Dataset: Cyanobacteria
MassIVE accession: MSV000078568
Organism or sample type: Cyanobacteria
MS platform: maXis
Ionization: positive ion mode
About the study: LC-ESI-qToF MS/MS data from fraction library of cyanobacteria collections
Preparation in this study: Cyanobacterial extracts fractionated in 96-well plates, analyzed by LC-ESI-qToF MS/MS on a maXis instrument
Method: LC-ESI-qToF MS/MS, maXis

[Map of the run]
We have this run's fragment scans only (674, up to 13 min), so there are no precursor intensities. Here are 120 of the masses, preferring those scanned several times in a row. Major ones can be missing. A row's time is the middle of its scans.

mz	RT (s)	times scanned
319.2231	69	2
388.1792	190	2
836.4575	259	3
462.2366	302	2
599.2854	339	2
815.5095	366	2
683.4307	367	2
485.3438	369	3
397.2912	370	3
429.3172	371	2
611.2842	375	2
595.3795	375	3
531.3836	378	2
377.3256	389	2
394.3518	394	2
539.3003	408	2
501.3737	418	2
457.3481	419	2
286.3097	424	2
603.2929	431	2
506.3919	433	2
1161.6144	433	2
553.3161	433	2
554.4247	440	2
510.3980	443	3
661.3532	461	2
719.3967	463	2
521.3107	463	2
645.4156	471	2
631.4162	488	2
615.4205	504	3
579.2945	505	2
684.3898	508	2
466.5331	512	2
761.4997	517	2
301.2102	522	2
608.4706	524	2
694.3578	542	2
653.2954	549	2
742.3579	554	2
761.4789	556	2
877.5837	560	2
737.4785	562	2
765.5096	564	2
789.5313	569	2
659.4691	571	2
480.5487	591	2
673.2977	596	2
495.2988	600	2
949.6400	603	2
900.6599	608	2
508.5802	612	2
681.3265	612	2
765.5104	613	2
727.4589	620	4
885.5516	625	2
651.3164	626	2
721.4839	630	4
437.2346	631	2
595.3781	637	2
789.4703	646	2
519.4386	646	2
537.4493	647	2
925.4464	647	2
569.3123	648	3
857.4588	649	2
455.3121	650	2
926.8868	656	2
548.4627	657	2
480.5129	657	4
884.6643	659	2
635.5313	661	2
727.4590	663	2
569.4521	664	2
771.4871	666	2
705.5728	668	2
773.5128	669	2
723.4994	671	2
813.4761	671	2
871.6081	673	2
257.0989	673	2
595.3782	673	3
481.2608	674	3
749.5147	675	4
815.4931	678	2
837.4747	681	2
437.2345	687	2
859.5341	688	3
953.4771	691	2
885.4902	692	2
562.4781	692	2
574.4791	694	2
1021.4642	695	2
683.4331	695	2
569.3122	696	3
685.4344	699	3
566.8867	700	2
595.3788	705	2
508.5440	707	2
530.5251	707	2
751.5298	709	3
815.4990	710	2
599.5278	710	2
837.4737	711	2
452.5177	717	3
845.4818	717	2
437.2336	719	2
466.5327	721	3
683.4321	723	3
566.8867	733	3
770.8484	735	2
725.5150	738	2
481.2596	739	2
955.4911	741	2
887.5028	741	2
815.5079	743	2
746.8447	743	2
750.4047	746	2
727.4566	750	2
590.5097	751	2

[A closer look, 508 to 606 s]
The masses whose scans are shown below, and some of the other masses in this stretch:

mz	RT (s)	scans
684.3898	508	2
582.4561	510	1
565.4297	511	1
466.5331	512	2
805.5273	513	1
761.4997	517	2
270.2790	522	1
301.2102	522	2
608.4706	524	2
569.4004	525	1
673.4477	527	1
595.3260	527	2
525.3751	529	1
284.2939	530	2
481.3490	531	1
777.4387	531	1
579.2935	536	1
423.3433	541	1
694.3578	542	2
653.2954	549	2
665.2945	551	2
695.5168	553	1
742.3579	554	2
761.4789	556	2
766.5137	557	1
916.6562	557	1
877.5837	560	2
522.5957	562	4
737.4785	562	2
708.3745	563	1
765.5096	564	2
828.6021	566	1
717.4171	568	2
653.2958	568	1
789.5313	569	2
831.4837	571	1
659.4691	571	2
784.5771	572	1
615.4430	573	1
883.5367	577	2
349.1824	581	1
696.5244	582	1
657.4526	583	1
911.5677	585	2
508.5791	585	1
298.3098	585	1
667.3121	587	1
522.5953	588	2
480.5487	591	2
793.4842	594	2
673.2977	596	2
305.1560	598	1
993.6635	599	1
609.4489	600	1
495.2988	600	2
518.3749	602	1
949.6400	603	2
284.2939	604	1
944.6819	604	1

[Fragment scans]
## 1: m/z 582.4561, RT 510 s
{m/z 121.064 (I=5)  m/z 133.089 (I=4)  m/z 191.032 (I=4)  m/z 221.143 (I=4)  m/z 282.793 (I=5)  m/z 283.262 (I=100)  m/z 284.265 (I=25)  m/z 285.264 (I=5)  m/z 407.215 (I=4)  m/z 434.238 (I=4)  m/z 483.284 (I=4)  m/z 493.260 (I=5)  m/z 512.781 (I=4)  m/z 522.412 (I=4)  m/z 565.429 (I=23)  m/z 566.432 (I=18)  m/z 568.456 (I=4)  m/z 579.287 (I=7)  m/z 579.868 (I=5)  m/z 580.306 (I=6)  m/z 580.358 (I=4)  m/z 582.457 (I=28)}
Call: Likely CCCCCCCCCCCCCCCC(=O)OCCOCCOCCOCCOCCOCCOCCO or a close isomer (C30H60O9, [M+NH4]+). (p = 0.70). Likely class: Fatty Acyls.
Peak assignments: 121.064: C8H9O+; 283.262: C18H35O2+; 565.429: C30H61O9+ loss of NH3; 566.432: C29H60NO9+ loss of CH4; 582.457: precursor

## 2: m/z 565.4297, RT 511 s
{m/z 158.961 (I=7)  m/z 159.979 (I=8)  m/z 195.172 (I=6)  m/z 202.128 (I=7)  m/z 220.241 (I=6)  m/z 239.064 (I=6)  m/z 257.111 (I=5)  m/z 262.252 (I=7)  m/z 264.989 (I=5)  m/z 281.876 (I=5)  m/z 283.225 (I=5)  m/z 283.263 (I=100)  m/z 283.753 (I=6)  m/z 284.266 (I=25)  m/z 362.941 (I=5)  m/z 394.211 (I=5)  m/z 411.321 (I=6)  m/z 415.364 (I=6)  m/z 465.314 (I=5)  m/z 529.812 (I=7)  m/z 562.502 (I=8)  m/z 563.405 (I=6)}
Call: Elutes with scan 1, and together they fit one molecule, C30H60O9, as [M+NH4]+ there and [M+H]+ here. The ion is then C30H61O9+.
Peak assignments: 283.225: C17H31O3+; 283.263: C18H35O2+

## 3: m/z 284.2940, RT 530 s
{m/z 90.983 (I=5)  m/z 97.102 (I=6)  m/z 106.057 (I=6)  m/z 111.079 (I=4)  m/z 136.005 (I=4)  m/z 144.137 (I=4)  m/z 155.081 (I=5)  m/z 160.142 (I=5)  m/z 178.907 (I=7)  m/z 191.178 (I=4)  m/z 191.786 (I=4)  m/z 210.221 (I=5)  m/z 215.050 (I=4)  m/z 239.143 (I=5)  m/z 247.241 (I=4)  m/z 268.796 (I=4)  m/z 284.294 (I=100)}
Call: Best ion formula, uncertain: C18H38NO+.

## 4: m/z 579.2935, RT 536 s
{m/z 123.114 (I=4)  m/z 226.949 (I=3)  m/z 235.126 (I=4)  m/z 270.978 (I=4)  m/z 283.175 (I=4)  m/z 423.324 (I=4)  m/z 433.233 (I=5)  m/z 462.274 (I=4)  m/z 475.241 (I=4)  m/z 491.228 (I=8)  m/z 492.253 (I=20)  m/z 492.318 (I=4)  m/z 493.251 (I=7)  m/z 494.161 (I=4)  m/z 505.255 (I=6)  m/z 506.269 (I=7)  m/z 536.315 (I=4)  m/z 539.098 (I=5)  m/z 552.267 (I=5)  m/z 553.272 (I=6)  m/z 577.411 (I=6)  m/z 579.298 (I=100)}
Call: Best ion formula, uncertain: C32H44NaO8+.

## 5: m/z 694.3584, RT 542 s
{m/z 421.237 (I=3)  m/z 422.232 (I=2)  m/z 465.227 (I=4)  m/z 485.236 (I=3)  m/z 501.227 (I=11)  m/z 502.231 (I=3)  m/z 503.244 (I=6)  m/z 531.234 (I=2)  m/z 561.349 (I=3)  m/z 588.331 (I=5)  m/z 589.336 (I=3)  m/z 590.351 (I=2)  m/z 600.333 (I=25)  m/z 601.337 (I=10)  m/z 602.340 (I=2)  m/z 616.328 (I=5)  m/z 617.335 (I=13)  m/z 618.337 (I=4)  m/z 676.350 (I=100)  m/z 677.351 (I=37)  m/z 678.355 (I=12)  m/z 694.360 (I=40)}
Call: Ion C40H48N5O6+, likely [M+H]+ of C40H47N5O6; structure open. (p = 0.83).
Peak assignments: 616.328: C38H42N5O3+ loss of C2H6O3; 676.350: C40H46N5O5+ loss of H2O; 694.360: precursor

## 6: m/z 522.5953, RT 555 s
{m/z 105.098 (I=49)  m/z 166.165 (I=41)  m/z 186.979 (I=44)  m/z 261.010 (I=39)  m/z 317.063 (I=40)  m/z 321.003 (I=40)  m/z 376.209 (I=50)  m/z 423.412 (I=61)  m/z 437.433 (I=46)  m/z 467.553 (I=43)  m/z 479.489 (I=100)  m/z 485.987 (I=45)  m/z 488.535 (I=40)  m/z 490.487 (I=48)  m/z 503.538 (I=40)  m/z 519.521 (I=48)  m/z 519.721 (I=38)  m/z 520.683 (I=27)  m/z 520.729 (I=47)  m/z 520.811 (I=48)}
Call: Best ion formula, uncertain: C36H76N+. A better scan would help confirm this.

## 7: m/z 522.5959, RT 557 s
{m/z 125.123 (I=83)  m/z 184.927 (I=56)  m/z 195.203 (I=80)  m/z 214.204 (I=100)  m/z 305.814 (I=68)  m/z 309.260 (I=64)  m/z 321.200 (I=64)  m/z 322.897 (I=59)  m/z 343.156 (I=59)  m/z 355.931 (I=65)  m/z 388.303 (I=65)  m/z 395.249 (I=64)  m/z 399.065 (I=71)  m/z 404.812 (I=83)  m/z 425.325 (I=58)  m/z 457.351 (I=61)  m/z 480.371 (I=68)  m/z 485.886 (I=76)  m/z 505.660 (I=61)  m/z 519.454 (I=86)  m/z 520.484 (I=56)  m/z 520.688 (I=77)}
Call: Best ion formula, uncertain: C36H76N+. A better scan would help confirm this.

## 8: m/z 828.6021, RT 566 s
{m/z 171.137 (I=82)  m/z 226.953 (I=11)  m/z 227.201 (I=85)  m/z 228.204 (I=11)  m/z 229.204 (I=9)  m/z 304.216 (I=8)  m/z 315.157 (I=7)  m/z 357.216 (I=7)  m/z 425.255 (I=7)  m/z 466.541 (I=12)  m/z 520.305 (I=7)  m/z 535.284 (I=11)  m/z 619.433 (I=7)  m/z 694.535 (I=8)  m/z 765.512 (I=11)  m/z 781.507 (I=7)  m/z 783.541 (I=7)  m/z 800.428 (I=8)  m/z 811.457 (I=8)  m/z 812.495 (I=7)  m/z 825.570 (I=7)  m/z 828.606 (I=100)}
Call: Best ion formula, uncertain: C46H85NO9P+. The selected precursor is its M+2 isotope peak. (p = 0.59)

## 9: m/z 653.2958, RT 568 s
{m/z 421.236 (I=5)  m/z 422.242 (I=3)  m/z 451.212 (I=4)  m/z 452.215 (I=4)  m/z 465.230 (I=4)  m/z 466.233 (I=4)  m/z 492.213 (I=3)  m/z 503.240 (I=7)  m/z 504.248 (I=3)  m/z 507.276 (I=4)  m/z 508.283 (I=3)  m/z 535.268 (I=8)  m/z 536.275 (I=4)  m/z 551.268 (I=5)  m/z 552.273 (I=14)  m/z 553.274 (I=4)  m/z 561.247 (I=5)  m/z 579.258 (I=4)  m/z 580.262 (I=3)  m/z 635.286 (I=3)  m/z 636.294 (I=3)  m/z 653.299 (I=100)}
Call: Ion C37H41N4O7+, likely [M+H]+ of C37H40N4O7; structure open. (p = 0.81). Likely class: Tetrapyrroles and derivatives.
Peak assignments: 422.242: C25H32N3O3+; 452.215: C25H30N3O5+; 551.268: C33H35N4O4+ loss of C4H6O3; 561.247: C34H33N4O4+ loss of C3H8O3; 579.258: C34H35N4O5+ loss of C3H6O2; 635.286: C37H39N4O6+ loss of H2O; 653.299: precursor

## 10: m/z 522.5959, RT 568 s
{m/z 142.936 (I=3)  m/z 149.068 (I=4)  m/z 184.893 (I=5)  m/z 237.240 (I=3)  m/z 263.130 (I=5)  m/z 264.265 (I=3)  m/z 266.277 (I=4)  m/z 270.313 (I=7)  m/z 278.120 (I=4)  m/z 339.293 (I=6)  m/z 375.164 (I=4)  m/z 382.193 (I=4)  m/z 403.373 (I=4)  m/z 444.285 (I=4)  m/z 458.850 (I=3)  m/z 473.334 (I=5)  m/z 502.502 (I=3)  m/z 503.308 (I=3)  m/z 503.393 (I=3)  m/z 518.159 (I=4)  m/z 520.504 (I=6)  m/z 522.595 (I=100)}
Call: Best ion formula, uncertain: C36H76N+.

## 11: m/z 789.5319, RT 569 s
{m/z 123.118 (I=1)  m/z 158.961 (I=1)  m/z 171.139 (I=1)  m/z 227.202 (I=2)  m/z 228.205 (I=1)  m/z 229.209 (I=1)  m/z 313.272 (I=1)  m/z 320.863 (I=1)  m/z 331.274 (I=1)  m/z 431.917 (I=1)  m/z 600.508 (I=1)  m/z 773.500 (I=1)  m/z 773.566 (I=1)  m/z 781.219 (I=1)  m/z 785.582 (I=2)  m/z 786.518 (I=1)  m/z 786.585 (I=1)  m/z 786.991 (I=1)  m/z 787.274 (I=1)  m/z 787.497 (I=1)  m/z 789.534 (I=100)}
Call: The ion is C40H78NaO13+. Another ion of the same compound would help confirm this.

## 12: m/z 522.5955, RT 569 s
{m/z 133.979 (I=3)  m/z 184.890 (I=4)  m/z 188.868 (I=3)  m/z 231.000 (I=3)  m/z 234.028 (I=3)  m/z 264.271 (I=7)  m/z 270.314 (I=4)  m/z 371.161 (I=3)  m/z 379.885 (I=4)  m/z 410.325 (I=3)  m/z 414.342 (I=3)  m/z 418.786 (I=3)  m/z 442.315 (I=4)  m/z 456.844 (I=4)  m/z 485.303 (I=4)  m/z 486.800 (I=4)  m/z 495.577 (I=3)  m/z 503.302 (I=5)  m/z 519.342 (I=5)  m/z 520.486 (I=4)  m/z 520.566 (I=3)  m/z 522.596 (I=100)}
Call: Best ion formula, uncertain: C36H76N+. A better scan would help confirm this.

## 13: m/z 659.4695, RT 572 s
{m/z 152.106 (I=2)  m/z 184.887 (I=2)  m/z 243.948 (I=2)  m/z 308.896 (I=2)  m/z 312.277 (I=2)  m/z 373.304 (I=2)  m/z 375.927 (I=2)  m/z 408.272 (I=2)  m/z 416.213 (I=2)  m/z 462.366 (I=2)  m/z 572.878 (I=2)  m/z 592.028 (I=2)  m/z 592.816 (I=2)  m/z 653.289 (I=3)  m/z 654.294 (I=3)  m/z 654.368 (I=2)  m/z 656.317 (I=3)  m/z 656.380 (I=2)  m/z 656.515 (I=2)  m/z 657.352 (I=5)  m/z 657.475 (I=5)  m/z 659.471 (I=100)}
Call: The ion is C34H68NaO10+. Another ion of the same compound would help confirm this.

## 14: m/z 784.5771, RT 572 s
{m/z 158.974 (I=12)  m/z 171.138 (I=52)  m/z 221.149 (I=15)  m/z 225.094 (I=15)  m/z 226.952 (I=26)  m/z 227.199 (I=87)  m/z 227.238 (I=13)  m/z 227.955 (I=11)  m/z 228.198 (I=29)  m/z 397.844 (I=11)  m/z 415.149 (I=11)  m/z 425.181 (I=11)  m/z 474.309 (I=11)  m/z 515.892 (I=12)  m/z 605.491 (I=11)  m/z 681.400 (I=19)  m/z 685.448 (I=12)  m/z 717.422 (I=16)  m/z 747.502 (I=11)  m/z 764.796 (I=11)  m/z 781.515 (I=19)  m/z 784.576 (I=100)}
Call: The ion is C40H82NO13+. A better scan would help confirm this.

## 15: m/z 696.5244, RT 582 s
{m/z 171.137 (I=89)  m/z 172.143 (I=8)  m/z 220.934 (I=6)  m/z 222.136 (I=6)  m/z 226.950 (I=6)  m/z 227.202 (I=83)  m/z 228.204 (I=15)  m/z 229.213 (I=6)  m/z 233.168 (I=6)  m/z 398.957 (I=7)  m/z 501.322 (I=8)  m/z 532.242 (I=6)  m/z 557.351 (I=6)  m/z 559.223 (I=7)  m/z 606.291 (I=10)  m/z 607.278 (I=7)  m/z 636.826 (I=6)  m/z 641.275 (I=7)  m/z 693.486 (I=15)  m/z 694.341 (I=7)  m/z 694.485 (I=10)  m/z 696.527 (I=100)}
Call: Tentatively CCCCCCCCCCCC(=O)OCCOCCOCCOCCOCCOCCOCCOCCOC(=O)CCCCCCC or a related isomer (C36H70O11, [M+NH4]+). A better scan would help confirm this. (p = 0.57).
Peak assignments: 171.137: C10H19O2+; 227.202: C14H27O2+; 501.322: C23H49O11+ loss of C13H25N; 696.527: precursor

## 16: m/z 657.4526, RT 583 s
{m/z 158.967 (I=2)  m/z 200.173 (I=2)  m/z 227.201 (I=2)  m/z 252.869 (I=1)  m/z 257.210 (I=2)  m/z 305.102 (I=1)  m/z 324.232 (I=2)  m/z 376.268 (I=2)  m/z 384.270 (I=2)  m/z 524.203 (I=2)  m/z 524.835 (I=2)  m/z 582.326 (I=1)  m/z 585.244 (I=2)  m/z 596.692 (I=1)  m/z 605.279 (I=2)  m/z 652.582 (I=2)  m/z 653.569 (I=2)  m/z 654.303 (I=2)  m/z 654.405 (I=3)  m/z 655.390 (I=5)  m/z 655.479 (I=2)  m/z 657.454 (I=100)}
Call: Best ion formula, uncertain: C34H66NaO10+. Another ion of the same compound would help confirm this.

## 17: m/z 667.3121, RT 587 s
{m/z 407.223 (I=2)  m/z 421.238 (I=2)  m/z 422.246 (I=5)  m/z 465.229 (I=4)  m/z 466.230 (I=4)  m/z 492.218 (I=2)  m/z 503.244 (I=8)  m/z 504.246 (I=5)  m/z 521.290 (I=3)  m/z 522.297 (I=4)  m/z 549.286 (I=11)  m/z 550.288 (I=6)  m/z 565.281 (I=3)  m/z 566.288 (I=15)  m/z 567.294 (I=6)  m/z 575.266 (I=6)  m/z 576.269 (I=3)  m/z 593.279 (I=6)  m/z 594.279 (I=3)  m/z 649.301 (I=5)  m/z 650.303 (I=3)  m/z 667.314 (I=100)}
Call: Ion C38H43N4O7+, likely [M+H]+ of C38H42N4O7; structure open. (p = 0.92).
Ranked candidates for C38H42N4O7 [M+H]+: C=Cc1c(C)c2cc3nc(c4c5nc(cc6[nH]c(cc1[nH]2)c(C)c6CC)C(C)=C5C(=O)OC4(O)C(=O)OCC)C(CCC(=O)OCC)C3C (0.44); COC(=O)CCC1=C(C)C2=NC1=CC1=NC(=Cc3[nH]c(c(=C(C)O)c3C)=CC3=NC(=C2)C(CCC(=O)OC)=C3C)C(C)=C1CCC(=O)OC (0.06); CCOC(=O)CC(O)=c1c(C)c2[nH]c1=CC1=NC(=CC3=NC(=CC4=NC(=C2)C(C)=C4CCC(=O)OC)C(CCC(=O)OC)=C3C)C(C)=C1C (0.04); not listed (0.46)
Peak assignments: 466.230: C26H32N3O5+; 565.281: C34H37N4O4+ loss of C4H6O3; 575.266: C35H35N4O4+ loss of C3H8O3; 593.279: C35H37N4O5+ loss of C3H6O2; 594.279: C37H40NO6+ loss of CH3N3O; 649.301: C38H41N4O6+ loss of H2O; 667.314: precursor

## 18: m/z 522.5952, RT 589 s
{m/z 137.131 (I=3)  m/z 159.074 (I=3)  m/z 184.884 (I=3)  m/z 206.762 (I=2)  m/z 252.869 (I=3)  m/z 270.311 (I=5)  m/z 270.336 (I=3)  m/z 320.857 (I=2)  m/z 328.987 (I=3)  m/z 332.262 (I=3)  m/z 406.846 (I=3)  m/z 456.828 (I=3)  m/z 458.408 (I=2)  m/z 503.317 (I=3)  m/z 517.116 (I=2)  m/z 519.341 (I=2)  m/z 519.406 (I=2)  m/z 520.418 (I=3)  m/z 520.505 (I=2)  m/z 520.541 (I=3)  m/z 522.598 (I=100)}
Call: Best ion formula, uncertain: C36H76N+. A better scan would help confirm this.

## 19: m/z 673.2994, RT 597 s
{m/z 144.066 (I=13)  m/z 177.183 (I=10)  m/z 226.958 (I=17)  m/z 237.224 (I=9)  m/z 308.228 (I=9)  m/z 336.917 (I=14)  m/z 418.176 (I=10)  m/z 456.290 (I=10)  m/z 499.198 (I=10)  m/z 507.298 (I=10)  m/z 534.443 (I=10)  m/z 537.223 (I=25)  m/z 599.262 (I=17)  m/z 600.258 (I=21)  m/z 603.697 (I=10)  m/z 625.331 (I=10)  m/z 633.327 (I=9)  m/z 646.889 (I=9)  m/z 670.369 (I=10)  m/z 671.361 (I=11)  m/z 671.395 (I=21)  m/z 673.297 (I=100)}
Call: Best ion formula, uncertain: C38H42N4NaO6+. A better scan would help confirm this.

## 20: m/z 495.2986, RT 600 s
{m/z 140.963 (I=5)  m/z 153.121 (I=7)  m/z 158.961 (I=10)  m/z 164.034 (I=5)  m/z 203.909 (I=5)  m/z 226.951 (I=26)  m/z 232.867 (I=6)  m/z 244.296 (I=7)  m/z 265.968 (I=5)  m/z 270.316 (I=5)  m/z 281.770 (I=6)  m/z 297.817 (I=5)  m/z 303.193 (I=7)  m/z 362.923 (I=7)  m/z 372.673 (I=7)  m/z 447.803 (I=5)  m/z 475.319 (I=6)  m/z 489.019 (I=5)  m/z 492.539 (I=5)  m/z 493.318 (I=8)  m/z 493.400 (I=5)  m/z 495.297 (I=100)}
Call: Best ion formula, uncertain: C29H45NaO3P+. Another ion of the same compound would help confirm this.

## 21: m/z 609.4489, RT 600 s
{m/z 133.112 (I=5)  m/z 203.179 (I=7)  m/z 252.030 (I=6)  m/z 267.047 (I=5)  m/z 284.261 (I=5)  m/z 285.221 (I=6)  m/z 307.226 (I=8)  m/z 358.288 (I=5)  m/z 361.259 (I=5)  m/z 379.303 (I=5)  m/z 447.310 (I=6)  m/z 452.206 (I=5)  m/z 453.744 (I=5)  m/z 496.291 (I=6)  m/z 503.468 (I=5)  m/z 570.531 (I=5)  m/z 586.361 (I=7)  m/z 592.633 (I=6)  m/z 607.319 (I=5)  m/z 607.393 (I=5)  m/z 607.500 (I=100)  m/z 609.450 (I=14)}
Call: Best ion formula, uncertain: C39H61O5+. A better scan would help confirm this. Much of the strong signal is not assigned to this ion.

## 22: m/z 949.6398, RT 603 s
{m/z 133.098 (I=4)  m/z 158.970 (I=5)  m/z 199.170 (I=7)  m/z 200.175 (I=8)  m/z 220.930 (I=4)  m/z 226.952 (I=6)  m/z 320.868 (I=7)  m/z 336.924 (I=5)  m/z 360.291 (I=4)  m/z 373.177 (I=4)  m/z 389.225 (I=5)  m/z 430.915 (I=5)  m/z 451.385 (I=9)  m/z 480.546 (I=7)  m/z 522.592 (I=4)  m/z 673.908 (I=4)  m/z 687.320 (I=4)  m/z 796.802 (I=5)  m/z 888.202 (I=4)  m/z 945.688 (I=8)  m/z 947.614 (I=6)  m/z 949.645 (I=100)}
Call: Best ion formula, uncertain: C48H94NaO16+. Another ion of the same compound would help confirm this.

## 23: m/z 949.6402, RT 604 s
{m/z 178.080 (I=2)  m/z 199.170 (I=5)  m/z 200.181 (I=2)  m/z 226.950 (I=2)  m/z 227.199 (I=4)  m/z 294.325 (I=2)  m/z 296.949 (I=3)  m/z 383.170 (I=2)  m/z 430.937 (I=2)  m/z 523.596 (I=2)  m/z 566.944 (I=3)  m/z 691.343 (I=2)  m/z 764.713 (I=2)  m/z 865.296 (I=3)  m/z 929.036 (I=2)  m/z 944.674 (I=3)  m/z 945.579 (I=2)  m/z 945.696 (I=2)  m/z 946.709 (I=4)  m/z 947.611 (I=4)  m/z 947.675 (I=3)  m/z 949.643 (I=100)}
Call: Best ion formula, uncertain: C48H94NaO16+. Another ion of the same compound would help confirm this.

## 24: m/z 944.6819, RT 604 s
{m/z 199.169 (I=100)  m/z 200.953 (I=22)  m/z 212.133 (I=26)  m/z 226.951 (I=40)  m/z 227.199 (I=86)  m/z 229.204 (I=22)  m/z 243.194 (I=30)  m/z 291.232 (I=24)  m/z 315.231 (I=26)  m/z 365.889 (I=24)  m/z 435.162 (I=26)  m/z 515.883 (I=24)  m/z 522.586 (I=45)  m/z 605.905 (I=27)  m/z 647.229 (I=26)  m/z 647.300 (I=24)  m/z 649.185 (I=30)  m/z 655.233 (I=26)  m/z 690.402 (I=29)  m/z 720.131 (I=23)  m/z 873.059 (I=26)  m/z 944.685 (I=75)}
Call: Best ion formula, uncertain: C48H98NO16+. A better scan would help confirm this.

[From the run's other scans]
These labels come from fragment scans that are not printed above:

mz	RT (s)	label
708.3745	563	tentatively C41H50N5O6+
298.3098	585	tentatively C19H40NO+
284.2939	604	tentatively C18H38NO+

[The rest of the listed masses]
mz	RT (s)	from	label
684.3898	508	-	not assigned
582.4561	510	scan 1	likely CCCCCCCCCCCCCCCC(=O)OCCOCCOCCOCCOCCOCCOCCO or an isomer, C30H60O9 [M+NH4]+, usually a lab contaminant
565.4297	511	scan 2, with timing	probably [M+H]+ of the molecule that gives 582.4561 (likely CCCCCCCCCCCCCCCC(=O)OCCOCCOCCOCCOCCOCCOCCO or an isomer), usually a lab contaminant
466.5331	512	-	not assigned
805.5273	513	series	likely an ethoxylated polymer, one of a series 44.026 Da apart in neutral mass
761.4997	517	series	likely an ethoxylated polymer, one of a series 44.026 Da apart in neutral mass
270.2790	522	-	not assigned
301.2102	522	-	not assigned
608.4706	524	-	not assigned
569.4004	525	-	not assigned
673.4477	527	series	likely an ethoxylated polymer, one of a series 44.026 Da apart in neutral mass
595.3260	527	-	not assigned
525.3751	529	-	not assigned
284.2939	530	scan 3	tentatively C18H38NO+
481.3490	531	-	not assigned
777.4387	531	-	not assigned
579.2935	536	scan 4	tentatively C32H44NaO8+
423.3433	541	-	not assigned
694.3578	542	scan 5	probably C40H47N5O6 [M+H]+
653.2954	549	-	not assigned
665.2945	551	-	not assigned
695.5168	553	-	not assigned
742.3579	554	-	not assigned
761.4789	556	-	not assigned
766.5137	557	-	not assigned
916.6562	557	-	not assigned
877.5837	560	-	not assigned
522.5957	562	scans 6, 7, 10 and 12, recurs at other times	tentatively C36H76N+ (perhaps background, or a peak's tail)
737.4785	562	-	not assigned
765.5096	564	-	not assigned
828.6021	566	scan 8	perhaps an isotope peak of C46H85NO9P+
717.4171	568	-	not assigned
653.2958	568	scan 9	probably C37H40N4O7 [M+H]+
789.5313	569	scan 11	probably C40H78NaO13+
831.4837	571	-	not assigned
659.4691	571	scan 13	probably C34H68NaO10+
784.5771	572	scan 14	probably C40H82NO13+
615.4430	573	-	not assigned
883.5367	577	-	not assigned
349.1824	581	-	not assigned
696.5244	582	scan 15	tentatively CCCCCCCCCCCC(=O)OCCOCCOCCOCCOCCOCCOCCOCCOC(=O)CCCCCCC or an isomer, C36H70O11 [M+NH4]+, usually a lab contaminant
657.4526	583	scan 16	tentatively C34H66NaO10+
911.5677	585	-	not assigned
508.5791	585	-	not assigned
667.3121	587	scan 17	probably C38H42N4O7 [M+H]+
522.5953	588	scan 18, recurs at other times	tentatively C36H76N+ (perhaps background, or a peak's tail)
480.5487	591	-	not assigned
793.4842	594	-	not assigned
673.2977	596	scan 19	tentatively C38H42N4NaO6+
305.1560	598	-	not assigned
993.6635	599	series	likely an ethoxylated polymer, one of a series 44.026 Da apart in neutral mass
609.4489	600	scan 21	tentatively C39H61O5+ (the spectrum may be mixed)
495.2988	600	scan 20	tentatively C29H45NaO3P+
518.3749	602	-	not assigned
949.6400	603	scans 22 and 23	tentatively C48H94NaO16+, in a PEG-type series, so probably a contaminant
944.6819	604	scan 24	tentatively C48H98NO16+

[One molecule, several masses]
- At 510 s, 2 masses probably come from one molecule, likely CCCCCCCCCCCCCCCC(=O)OCCOCCOCCOCCOCCOCCOCCO or an isomer (C30H60O9), usually a lab contaminant: 582.4561 [M+NH4]+ and 565.4297 [M+H]+.